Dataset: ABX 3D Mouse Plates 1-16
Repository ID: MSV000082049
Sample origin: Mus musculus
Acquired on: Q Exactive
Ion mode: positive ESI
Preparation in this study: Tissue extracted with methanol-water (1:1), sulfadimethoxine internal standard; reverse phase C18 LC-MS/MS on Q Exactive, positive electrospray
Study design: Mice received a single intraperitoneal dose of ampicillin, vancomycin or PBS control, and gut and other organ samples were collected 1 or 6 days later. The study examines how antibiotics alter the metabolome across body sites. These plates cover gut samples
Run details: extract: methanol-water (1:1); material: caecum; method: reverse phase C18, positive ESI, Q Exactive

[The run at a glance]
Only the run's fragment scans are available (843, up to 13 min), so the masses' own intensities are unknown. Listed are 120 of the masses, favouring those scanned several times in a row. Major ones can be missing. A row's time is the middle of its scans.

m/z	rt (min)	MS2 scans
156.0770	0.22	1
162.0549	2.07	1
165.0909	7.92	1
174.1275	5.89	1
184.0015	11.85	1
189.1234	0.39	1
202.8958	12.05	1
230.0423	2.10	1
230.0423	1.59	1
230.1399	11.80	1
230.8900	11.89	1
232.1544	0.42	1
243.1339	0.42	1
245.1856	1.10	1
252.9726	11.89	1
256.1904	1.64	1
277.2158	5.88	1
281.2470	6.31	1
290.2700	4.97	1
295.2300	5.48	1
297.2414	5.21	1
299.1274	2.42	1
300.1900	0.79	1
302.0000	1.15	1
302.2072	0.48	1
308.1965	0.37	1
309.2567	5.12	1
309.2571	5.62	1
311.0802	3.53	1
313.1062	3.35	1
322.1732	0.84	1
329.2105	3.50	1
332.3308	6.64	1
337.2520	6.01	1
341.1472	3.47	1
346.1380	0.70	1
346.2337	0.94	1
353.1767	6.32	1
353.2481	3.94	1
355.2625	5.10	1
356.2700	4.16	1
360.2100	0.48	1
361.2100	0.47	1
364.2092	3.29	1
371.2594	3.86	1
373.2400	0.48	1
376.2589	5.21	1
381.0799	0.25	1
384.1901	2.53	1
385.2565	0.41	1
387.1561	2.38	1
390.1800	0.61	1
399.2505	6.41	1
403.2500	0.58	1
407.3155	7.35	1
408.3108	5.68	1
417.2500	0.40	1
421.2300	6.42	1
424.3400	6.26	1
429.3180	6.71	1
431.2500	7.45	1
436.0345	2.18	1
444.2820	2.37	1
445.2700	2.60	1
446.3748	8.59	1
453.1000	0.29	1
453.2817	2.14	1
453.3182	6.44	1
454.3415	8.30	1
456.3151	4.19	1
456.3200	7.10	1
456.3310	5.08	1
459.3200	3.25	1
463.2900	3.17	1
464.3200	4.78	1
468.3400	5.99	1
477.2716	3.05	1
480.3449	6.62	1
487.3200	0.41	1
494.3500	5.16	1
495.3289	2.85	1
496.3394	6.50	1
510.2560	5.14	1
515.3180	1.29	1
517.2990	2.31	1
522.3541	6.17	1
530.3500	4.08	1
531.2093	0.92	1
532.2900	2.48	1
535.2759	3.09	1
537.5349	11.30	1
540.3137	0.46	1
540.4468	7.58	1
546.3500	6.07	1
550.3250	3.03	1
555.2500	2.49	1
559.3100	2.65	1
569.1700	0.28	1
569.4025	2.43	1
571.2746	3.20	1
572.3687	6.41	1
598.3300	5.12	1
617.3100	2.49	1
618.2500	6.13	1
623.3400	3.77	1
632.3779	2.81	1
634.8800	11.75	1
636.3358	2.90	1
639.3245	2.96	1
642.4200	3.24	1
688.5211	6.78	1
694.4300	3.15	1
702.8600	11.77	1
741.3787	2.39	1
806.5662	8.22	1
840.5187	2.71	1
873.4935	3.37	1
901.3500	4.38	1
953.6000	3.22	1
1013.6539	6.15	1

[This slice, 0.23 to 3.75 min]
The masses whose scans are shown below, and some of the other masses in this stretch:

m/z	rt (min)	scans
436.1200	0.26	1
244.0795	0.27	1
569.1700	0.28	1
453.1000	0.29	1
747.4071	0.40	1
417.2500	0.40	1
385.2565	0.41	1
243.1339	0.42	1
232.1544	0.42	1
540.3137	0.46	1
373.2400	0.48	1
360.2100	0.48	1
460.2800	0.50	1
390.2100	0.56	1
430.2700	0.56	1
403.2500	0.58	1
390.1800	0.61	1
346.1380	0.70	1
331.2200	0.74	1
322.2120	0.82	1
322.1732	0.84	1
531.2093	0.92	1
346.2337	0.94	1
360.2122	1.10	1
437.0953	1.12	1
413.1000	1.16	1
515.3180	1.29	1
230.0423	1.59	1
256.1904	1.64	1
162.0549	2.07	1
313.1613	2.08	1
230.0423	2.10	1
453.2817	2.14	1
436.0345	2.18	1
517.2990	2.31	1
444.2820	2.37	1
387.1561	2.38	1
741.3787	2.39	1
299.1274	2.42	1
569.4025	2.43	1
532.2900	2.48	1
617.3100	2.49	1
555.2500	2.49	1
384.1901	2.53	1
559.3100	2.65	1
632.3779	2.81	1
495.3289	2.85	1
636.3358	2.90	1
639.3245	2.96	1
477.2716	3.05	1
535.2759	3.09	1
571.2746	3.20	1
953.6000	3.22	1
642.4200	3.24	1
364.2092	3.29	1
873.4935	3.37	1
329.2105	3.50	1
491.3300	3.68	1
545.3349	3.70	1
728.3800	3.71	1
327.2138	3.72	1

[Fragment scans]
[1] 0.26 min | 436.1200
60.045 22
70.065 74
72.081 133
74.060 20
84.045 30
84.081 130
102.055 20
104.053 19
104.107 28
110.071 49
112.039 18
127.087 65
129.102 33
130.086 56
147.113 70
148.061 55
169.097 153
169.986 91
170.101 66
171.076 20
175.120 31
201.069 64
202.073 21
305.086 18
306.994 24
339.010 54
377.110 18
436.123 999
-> Fragments with one fitting formula: 171.076 C7H11N2O3+, 169.097 C8H13N2O2+, 147.113 C6H15N2O2+, 127.087 C6H11N2O+, 112.039 C5H6NO2+, 104.107 C5H14NO+, 102.055 C4H8NO2+, 84.081 C5H10N+, 84.045 C4H6NO+, 74.060 C3H8NO+, 72.081 C4H10N+, 70.065 C4H8N+, 60.045 C2H6NO+. Ranked ion formulas (unconfirmed): C16H26N3O7S2+ 0.17.

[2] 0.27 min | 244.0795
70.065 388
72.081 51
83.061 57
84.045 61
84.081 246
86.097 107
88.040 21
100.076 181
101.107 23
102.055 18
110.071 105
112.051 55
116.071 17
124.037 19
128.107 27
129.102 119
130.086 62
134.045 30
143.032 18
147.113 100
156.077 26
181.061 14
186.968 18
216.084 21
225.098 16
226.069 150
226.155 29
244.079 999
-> Likely formula C8H15NO6 ([M+Na]+, ion C8H15NNaO6+). Likely class: Organooxygen compounds. A better scan would help confirm this.
Peak assignments: 70.065 C4H8N+; 72.081 C4H10N+; 84.045 C4H6NO+; 84.081 C5H10N+; 86.097 C5H12N+; 88.040 C3H6NO2+; 100.076 C5H10NO+; 102.055 C4H8NO2+; 116.071 C5H10NO2+; 124.037 C4H7NNaO2+; 130.086 C6H12NO2+; 134.045 C4H8NO4+; 143.032 C4H8NaO4+; 216.084 C7H15NNaO5+ (loss of CO); 226.069 C8H13NNaO5+ (loss of H2O); 244.079 C8H15NNaO6+ precursor
Chance of each structure for C8H15NO6 [M+Na]+: CN(C=O)C1C(O)OC(CO)C(O)C1O: 19%; N-acetylglucosamine, CC(=O)NC1C(O)OC(CO)C(O)C1O: 7%; N-Acetyl-D-Mannosamine, CC(=O)NC(C=O)C(O)C(O)C(O)CO: 3%; something else: 71%

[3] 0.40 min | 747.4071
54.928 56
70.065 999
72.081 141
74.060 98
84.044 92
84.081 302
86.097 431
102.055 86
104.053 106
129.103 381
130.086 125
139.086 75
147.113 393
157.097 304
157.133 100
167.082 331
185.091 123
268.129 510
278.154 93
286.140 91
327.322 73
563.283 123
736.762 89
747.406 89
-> Likely formula C32H58N8O10S ([M+H]+, ion C32H59N8O10S+). Likely class: Polypeptides.
Peak assignments: 70.065 C4H8N+; 72.081 C4H10N+; 74.060 C3H8NO+; 84.044 C4H6NO+; 84.081 C5H10N+; 86.097 C5H12N+; 102.055 C4H8NO2+; 104.053 C4H10NS+; 129.103 C6H13N2O+; 130.086 C6H12NO2+; 139.086 C7H11N2O+; 147.113 C6H15N2O2+; 157.097 C7H13N2O2+; 157.133 C8H17N2O+; 185.091 C8H13N2O3+; 268.129 C12H18N3O4+; 327.322 C17H39N6+; 747.406 C32H59N8O10S+ precursor

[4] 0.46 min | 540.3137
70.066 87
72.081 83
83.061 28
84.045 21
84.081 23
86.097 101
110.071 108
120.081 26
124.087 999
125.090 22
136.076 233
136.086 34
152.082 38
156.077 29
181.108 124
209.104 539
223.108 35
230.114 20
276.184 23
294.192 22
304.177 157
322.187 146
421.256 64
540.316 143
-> Likely formula C24H41N7O7 ([M+H]+, ion C24H42N7O7+). Likely class: Polypeptides. A better scan would help confirm this.
Peak assignments: 70.066 C4H8N+; 72.081 C4H10N+; 86.097 C5H12N+; 110.071 C5H8N3+; 124.087 C6H10N3+; 136.076 C8H10NO+; 181.108 C8H13N4O+; 209.104 C9H13N4O2+; 304.177 C15H22N5O2+; 421.256 C20H33N6O4+; 540.316 C24H42N7O7+ precursor

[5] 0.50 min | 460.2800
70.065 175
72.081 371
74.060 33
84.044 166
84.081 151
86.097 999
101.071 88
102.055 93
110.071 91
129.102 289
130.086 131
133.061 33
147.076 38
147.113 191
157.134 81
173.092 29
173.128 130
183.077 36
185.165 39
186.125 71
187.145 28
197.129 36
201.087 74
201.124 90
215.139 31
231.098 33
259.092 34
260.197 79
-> Fragments with one fitting formula: 157.134 C8H17N2O+, 147.113 C6H15N2O2+, 130.086 C6H12NO2+, 129.102 C6H13N2O+, 102.055 C4H8NO2+, 101.071 C4H9N2O+, 86.097 C5H12N+, 84.081 C5H10N+, 84.044 C4H6NO+, 72.081 C4H10N+, 70.065 C4H8N+. Ranked ion formulas (unconfirmed): C25H38N3O5+ 0.35.

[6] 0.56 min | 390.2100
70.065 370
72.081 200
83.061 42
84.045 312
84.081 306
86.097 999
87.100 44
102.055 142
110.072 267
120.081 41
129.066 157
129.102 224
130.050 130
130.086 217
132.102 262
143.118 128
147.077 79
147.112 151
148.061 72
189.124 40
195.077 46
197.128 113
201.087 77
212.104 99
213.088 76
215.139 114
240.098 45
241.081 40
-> Tentative composition C17H29N5NaO4+. This ion alone may not settle the call.
Peak assignments: 70.065 C4H8N+; 72.081 C4H10N+; 83.061 C4H7N2+; 84.045 C4H6NO+; 84.081 C5H10N+; 86.097 C5H12N+; 102.055 C4H8NO2+; 110.072 C5H8N3+; 120.081 C8H10N+; 129.066 C5H9N2O2+; 129.102 C6H13N2O+; 130.050 C5H8NO3+; 130.086 C6H12NO2+; 132.102 C6H14NO2+; 143.118 C7H15N2O+; 147.077 C5H11N2O3+; 147.112 C6H15N2O2+; 148.061 C5H10NO4+; 189.124 C8H17N2O3+; 195.077 C9H11N2O3+; 197.128 C10H17N2O2+; 201.087 C8H13N2O4+; 215.139 C10H19N2O3+; 240.098 C10H14N3O4+

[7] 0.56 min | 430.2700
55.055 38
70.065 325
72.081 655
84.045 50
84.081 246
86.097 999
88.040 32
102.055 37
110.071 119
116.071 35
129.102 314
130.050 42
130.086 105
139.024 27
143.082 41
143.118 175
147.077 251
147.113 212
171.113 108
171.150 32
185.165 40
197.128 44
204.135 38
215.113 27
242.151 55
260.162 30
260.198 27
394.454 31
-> Fragments with one fitting formula: 171.113 C8H15N2O2+, 147.113 C6H15N2O2+, 147.077 C5H11N2O3+, 143.118 C7H15N2O+, 130.086 C6H12NO2+, 129.102 C6H13N2O+, 86.097 C5H12N+, 84.081 C5H10N+, 84.045 C4H6NO+, 72.081 C4H10N+, 70.065 C4H8N+. Ranked ion formulas (unconfirmed): C24H36N3O4+ 0.42.

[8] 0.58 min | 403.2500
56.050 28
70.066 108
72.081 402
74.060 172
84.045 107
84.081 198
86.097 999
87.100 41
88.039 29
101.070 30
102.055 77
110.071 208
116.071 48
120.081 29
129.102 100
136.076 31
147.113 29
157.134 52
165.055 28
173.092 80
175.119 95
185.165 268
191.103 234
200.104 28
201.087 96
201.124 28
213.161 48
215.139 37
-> Fragments with one fitting formula: 173.092 C7H13N2O3+, 157.134 C8H17N2O+, 129.102 C6H13N2O+, 110.071 C5H8N3+, 102.055 C4H8NO2+, 86.097 C5H12N+, 84.081 C5H10N+, 84.045 C4H6NO+, 74.060 C3H8NO+, 72.081 C4H10N+, 70.066 C4H8N+.

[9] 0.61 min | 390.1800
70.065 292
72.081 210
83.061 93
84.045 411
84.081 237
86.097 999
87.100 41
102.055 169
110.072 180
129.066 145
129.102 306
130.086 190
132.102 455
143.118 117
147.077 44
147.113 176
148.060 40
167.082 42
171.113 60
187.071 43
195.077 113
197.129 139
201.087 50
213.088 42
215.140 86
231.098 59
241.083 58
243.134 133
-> Fragments with one fitting formula: 171.113 C8H15N2O2+, 147.113 C6H15N2O2+, 143.118 C7H15N2O+, 132.102 C6H14NO2+, 130.086 C6H12NO2+, 129.102 C6H13N2O+, 129.066 C5H9N2O2+, 102.055 C4H8NO2+, 86.097 C5H12N+, 84.081 C5H10N+, 84.045 C4H6NO+, 83.061 C4H7N2+, 72.081 C4H10N+, 70.065 C4H8N+. Ranked ion formulas (unconfirmed): C23H24N3O3+ 0.13.

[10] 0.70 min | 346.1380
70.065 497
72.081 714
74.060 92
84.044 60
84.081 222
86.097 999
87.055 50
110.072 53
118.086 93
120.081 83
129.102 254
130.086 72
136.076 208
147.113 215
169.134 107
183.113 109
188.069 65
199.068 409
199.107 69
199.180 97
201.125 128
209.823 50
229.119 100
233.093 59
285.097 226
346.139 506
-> Likely formula C15H21N3O5 ([M+Na]+, ion C15H21N3NaO5+). A better scan would help confirm this.
Peak assignments: 70.065 C4H8N+; 72.081 C4H10N+; 74.060 C3H8NO+; 84.044 C4H6NO+; 84.081 C5H10N+; 86.097 C5H12N+; 87.055 C3H7N2O+; 110.072 C5H8N3+; 118.086 C5H12NO2+; 120.081 C8H10N+; 129.102 C6H13N2O+; 130.086 C6H12NO2+; 136.076 C8H10NO+; 147.113 C6H15N2O2+; 169.134 C9H17N2O+; 183.113 C9H15N2O2+; 188.069 C9H11NNaO2+; 199.068 C6H12N2NaO4+; 199.107 C9H15N2O3+; 201.125 C12H18NaO+; 233.093 C12H13N2O3+; 285.097 C14H16NNaO4+•; 346.139 C15H21N3NaO5+ precursor
Chance of each structure for C15H21N3O5 [M+Na]+: Ser-Ala-Phe, CC(NC(=O)C(N)CO)C(=O)NC(Cc1ccccc1)C(=O)O: 10%; Ala-Ser-Phe, CC(N)C(=O)NC(CO)C(=O)NC(Cc1ccccc1)C(=O)O: 4%; something else: 86%

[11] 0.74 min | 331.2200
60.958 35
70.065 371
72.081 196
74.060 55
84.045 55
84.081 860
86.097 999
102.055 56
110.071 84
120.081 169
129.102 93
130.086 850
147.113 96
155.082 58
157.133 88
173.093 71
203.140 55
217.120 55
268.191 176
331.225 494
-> Fragments with one fitting formula: 147.113 C6H15N2O2+, 130.086 C6H12NO2+, 120.081 C8H10N+, 102.055 C4H8NO2+, 86.097 C5H12N+, 84.081 C5H10N+, 84.045 C4H6NO+, 74.060 C3H8NO+, 72.081 C4H10N+, 70.065 C4H8N+.

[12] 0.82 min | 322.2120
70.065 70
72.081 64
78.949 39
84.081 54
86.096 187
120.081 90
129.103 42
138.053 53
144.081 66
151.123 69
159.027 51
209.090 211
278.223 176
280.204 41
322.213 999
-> Ion formula C17H28N3O3+; adduct and structure open.
Peak assignments: 70.065 C4H8N+; 72.081 C4H10N+; 84.081 C5H10N+; 86.096 C5H12N+; 120.081 C8H10N+; 129.103 C6H13N2O+; 144.081 C10H10N+; 151.123 C9H15N2+; 278.223 C16H28N3O+ (loss of CO2); 322.213 C17H28N3O3+ precursor

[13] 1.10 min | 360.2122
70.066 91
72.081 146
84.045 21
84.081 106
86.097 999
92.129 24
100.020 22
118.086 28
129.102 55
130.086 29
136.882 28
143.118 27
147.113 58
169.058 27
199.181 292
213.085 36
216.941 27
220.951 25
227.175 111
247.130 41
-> Likely formula C16H29N3O6 ([M+H]+, ion C16H30N3O6+).
Peak assignments: 70.066 C4H8N+; 72.081 C4H10N+; 84.081 C5H10N+; 86.097 C5H12N+; 129.102 C6H13N2O+; 147.113 C6H15N2O2+; 199.181 C11H23N2O+; 227.175 C12H23N2O2+; 247.130 C10H19N2O5+
Chance of each structure for C16H29N3O6 [M+H]+: Ile-Ile-Asp, CCC(C)C(N)C(=O)NC(C(=O)NC(CC(=O)O)C(=O)O)C(C)CC: 11%; Ile-Leu-Asp, CCC(C)C(N)C(=O)NC(CC(C)C)C(=O)NC(CC(=O)O)C(=O)O: 9%; Leu-Ile-Asp, CCC(C)C(NC(=O)C(N)CC(C)C)C(=O)NC(CC(=O)O)C(=O)O: 8%; Leu-Leu-Asp, CC(C)CC(N)C(=O)NC(CC(C)C)C(=O)NC(CC(=O)O)C(=O)O: 6%; something else: 66%

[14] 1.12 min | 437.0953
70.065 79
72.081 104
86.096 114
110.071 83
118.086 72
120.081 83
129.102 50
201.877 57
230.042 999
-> Fragments with one fitting formula: 120.081 C8H10N+, 118.086 C5H12NO2+, 110.071 C5H8N3+, 86.096 C5H12N+, 72.081 C4H10N+, 70.065 C4H8N+. Ranked ion formulas (unconfirmed): C18H21N4O5S2+ 0.14.

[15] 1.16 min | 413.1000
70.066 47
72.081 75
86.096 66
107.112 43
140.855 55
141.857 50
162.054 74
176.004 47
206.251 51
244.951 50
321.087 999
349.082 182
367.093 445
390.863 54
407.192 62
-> Fragments with one fitting formula: 86.096 C5H12N+, 72.081 C4H10N+. Ranked ion formulas (unconfirmed): C21H21N2O3S2+ 0.12.

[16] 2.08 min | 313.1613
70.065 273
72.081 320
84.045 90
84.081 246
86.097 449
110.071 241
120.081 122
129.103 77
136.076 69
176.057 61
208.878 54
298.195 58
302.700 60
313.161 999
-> Fragments with one fitting formula: 129.103 C6H13N2O+, 110.071 C5H8N3+, 86.097 C5H12N+, 84.081 C5H10N+, 84.045 C4H6NO+, 72.081 C4H10N+, 70.065 C4H8N+. Ranked ion formulas (unconfirmed): C12H21N6O4+ 0.36.

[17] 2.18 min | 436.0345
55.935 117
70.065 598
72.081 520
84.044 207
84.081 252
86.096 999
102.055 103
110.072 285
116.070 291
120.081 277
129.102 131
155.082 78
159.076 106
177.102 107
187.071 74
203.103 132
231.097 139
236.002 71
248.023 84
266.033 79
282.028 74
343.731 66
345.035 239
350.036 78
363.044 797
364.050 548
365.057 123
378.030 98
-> Fragments with one fitting formula: 159.076 C6H11N2O3+, 155.082 C7H11N2O2+, 129.102 C6H13N2O+, 120.081 C8H10N+, 116.070 C5H10NO2+, 102.055 C4H8NO2+, 86.096 C5H12N+, 84.081 C5H10N+, 84.044 C4H6NO+, 72.081 C4H10N+, 70.065 C4H8N+.

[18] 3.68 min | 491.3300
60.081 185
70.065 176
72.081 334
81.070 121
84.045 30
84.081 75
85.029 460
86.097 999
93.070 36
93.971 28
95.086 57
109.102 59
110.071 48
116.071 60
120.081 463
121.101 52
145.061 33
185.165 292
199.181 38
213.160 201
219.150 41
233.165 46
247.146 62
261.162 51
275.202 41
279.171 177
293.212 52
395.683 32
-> Fragments with one fitting formula: 121.101 C9H13+, 120.081 C8H10N+, 116.071 C5H10NO2+, 109.102 C8H13+, 95.086 C7H11+, 86.097 C5H12N+, 85.029 C4H5O2+, 84.081 C5H10N+, 81.070 C6H9+, 72.081 C4H10N+, 70.065 C4H8N+, 60.081 C3H10N+.

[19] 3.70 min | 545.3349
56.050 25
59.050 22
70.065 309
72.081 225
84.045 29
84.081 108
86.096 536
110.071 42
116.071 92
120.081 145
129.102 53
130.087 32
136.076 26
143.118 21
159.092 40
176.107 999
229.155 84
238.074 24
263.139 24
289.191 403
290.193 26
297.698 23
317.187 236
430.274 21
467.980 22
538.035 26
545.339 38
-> Tentative composition C29H45N4O6+. A better scan would help confirm this.
Peak assignments: 70.065 C4H8N+; 72.081 C4H10N+; 84.081 C5H10N+; 86.096 C5H12N+; 110.071 C5H8N3+; 116.071 C5H10NO2+; 120.081 C8H10N+; 129.102 C6H13N2O+; 159.092 C10H11N2+; 176.107 C11H14NO+; 229.155 C11H21N2O3+; 289.191 C17H25N2O2+; 317.187 C18H25N2O3+; 545.339 C29H45N4O6+ precursor

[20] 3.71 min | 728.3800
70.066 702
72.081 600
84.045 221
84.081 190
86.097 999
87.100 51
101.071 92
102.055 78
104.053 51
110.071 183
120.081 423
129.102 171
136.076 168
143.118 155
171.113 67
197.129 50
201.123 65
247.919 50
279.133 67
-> Fragments with one fitting formula: 143.118 C7H15N2O+, 136.076 C8H10NO+, 120.081 C8H10N+, 110.071 C5H8N3+, 102.055 C4H8NO2+, 101.071 C4H9N2O+, 86.097 C5H12N+, 84.081 C5H10N+, 84.045 C4H6NO+, 72.081 C4H10N+, 70.066 C4H8N+. Ranked ion formulas (unconfirmed): C31H58N3O16+ 0.18.

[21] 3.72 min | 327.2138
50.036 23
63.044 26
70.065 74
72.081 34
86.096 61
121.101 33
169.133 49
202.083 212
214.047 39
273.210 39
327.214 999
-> Fragments with one fitting formula: 121.101 C9H13+, 86.096 C5H12N+, 72.081 C4H10N+, 70.065 C4H8N+, 63.044 C2H7O2+.

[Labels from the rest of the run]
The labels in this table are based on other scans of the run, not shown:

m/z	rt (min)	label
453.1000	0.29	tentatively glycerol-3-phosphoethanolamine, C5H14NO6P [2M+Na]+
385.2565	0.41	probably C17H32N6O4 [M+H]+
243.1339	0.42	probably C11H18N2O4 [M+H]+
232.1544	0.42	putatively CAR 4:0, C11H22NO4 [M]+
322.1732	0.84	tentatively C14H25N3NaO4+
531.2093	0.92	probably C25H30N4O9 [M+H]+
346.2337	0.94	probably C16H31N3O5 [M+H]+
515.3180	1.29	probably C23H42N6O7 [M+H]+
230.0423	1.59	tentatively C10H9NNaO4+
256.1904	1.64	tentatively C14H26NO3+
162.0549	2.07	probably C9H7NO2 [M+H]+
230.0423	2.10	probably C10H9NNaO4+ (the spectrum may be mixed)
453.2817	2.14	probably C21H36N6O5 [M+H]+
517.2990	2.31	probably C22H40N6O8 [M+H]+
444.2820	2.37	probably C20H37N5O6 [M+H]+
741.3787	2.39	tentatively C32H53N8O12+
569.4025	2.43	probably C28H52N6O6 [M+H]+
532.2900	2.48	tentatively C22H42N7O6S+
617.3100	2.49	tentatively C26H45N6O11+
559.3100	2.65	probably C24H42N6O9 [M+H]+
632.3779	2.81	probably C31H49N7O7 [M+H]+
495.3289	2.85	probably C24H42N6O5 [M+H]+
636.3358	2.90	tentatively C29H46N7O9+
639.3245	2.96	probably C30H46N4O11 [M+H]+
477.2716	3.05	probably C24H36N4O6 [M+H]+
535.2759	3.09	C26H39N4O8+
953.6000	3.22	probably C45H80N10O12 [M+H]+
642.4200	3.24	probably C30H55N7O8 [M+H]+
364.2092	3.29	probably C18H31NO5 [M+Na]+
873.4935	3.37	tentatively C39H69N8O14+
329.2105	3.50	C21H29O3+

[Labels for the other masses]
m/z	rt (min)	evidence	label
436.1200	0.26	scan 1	unknown
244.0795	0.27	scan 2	probably C8H15NO6 [M+Na]+
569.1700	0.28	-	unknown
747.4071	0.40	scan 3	probably C32H58N8O10S [M+H]+
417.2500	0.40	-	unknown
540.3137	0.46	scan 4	probably C24H41N7O7 [M+H]+
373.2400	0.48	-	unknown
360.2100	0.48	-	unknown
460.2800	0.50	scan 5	unknown
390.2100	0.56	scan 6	tentatively C17H29N5NaO4+
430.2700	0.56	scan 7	unknown
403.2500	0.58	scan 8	unknown
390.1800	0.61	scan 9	unknown
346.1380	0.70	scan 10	probably C15H21N3O5 [M+Na]+
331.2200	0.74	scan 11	unknown
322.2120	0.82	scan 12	C17H28N3O3+
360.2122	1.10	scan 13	probably C16H29N3O6 [M+H]+
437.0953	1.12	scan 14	unknown
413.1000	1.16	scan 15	unknown
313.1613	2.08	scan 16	unknown
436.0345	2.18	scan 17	unknown
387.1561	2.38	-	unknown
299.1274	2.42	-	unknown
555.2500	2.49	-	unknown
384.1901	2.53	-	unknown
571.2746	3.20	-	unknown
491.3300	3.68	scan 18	unknown
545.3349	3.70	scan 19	tentatively C29H45N4O6+
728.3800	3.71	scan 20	unknown
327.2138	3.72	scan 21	unknown